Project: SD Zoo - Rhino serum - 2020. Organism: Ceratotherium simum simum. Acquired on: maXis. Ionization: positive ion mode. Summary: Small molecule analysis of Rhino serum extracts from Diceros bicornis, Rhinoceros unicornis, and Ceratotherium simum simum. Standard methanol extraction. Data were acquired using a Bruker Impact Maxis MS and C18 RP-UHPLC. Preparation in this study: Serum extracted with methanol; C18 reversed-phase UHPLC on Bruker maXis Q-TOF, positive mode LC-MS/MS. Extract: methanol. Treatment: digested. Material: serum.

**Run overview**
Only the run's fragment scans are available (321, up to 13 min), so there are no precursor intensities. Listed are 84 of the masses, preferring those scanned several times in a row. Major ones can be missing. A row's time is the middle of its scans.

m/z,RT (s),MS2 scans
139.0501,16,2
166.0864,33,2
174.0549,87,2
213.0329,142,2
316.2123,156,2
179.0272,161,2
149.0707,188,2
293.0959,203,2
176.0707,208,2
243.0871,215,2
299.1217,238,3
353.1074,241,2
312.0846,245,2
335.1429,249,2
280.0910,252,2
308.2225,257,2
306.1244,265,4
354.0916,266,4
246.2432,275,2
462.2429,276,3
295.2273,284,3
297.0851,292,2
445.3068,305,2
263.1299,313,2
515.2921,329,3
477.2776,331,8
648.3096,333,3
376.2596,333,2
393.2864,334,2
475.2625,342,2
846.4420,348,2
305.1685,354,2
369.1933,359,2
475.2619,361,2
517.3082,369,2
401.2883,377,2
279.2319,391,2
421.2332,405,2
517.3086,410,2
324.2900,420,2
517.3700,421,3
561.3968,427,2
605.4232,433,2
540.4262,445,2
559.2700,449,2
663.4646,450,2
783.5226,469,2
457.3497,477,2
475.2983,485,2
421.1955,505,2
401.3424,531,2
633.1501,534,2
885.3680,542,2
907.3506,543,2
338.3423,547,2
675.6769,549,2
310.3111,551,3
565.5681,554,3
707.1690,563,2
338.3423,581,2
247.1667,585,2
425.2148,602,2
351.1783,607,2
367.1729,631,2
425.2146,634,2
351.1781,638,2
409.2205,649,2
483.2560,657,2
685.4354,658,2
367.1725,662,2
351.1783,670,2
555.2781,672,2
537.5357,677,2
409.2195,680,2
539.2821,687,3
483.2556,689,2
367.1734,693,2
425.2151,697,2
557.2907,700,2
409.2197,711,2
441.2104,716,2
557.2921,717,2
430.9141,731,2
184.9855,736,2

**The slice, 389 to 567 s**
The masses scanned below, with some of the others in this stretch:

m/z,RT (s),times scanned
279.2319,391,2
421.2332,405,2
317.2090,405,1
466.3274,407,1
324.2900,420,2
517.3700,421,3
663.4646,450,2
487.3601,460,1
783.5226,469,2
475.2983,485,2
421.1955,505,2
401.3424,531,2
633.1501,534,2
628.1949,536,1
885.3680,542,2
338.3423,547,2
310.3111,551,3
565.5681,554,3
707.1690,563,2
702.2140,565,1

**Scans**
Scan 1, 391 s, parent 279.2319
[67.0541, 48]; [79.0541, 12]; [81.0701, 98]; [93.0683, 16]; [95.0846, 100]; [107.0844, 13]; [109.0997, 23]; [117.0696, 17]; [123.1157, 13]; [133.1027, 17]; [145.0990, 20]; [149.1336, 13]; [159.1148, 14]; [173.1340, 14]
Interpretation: Composition C18H31O2+; not identified further. Estimated probability 0.98. Class: Fatty Acyls. This scan alone may not settle the call.
Peak assignments: 123.1157 C9H15+; 117.0696 C9H9+; 107.0844 C8H11+; 95.0846 C7H11+; 81.0701 C6H9+; 79.0541 C6H7+; 67.0541 C5H7+

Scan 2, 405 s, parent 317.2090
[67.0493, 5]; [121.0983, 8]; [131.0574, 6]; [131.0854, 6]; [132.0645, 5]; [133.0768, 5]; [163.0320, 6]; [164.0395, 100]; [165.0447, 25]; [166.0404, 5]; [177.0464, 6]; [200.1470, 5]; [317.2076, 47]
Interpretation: Best ion formula, uncertain: C18H30NaO3+. This scan alone may not settle the call. Some main peaks are unassigned, so the spectrum may be mixed.

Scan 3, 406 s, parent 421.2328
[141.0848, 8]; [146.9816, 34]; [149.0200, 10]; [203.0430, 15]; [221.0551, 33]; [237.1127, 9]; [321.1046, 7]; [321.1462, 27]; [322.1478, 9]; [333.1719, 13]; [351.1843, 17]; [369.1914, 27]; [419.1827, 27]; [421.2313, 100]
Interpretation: [M+Na]+ of C18H39O7P: Tri(butoxyethyl)phosphate, CCCCOCCOP(=O)(OCCOCCCC)OCCOCCCC, or an isomer much like it.

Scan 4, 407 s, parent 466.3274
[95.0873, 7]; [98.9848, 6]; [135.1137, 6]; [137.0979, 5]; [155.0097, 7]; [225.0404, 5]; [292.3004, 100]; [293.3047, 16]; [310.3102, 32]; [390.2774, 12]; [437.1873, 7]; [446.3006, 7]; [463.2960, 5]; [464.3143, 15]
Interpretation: Likely the lipid LPE O-18:1 (C23H48NO6P, [M+H]+). Estimated probability 0.86.
Peak assignments: 390.2774 C20H41NO4P+ loss of C3H8O2; 310.3102 C20H40NO+; 292.3004 C20H38N+; 155.0097 C3H8O5P+; 98.9848 H4O4P+

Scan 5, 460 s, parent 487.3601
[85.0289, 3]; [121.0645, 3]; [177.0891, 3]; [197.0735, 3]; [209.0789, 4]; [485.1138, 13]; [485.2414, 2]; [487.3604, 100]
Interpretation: Fragments with one fitting formula: 121.0645 C8H9O+, 85.0289 C4H5O2+. No confident formula. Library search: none.

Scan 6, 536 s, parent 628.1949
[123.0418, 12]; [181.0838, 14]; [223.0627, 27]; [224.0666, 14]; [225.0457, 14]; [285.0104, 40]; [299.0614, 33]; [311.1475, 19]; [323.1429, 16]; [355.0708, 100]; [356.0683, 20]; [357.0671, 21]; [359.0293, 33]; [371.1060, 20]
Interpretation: Likely siloxane background ion. Estimated probability 0.95.

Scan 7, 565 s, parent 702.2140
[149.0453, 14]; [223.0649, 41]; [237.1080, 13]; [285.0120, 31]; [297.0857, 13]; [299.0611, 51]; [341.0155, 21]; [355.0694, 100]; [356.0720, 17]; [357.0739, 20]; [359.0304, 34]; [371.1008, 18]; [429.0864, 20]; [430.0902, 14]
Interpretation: Likely siloxane background ion. Estimated probability 0.95.

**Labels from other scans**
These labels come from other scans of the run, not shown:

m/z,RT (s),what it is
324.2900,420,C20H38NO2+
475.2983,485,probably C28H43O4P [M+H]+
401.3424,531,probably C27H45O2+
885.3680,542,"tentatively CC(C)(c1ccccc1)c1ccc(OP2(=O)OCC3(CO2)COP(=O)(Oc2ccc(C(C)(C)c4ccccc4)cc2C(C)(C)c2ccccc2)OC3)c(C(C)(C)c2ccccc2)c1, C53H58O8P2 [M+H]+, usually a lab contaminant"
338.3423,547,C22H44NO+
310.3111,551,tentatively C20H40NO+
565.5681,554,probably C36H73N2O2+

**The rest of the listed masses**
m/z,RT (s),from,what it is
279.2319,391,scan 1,probably C18H31O2+
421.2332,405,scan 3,"likely Tri(butoxyethyl)phosphate or an isomer, C18H39O7P [M+Na]+, usually a lab contaminant"
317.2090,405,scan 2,tentatively C18H30NaO3+ (the spectrum may be mixed)
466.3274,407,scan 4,"likely LPE O-18:1, C23H48NO6P [M+H]+"
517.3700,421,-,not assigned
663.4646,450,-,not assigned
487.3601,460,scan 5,not assigned
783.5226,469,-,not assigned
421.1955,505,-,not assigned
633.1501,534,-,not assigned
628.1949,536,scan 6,probably a siloxane background ion
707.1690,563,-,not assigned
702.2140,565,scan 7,probably a siloxane background ion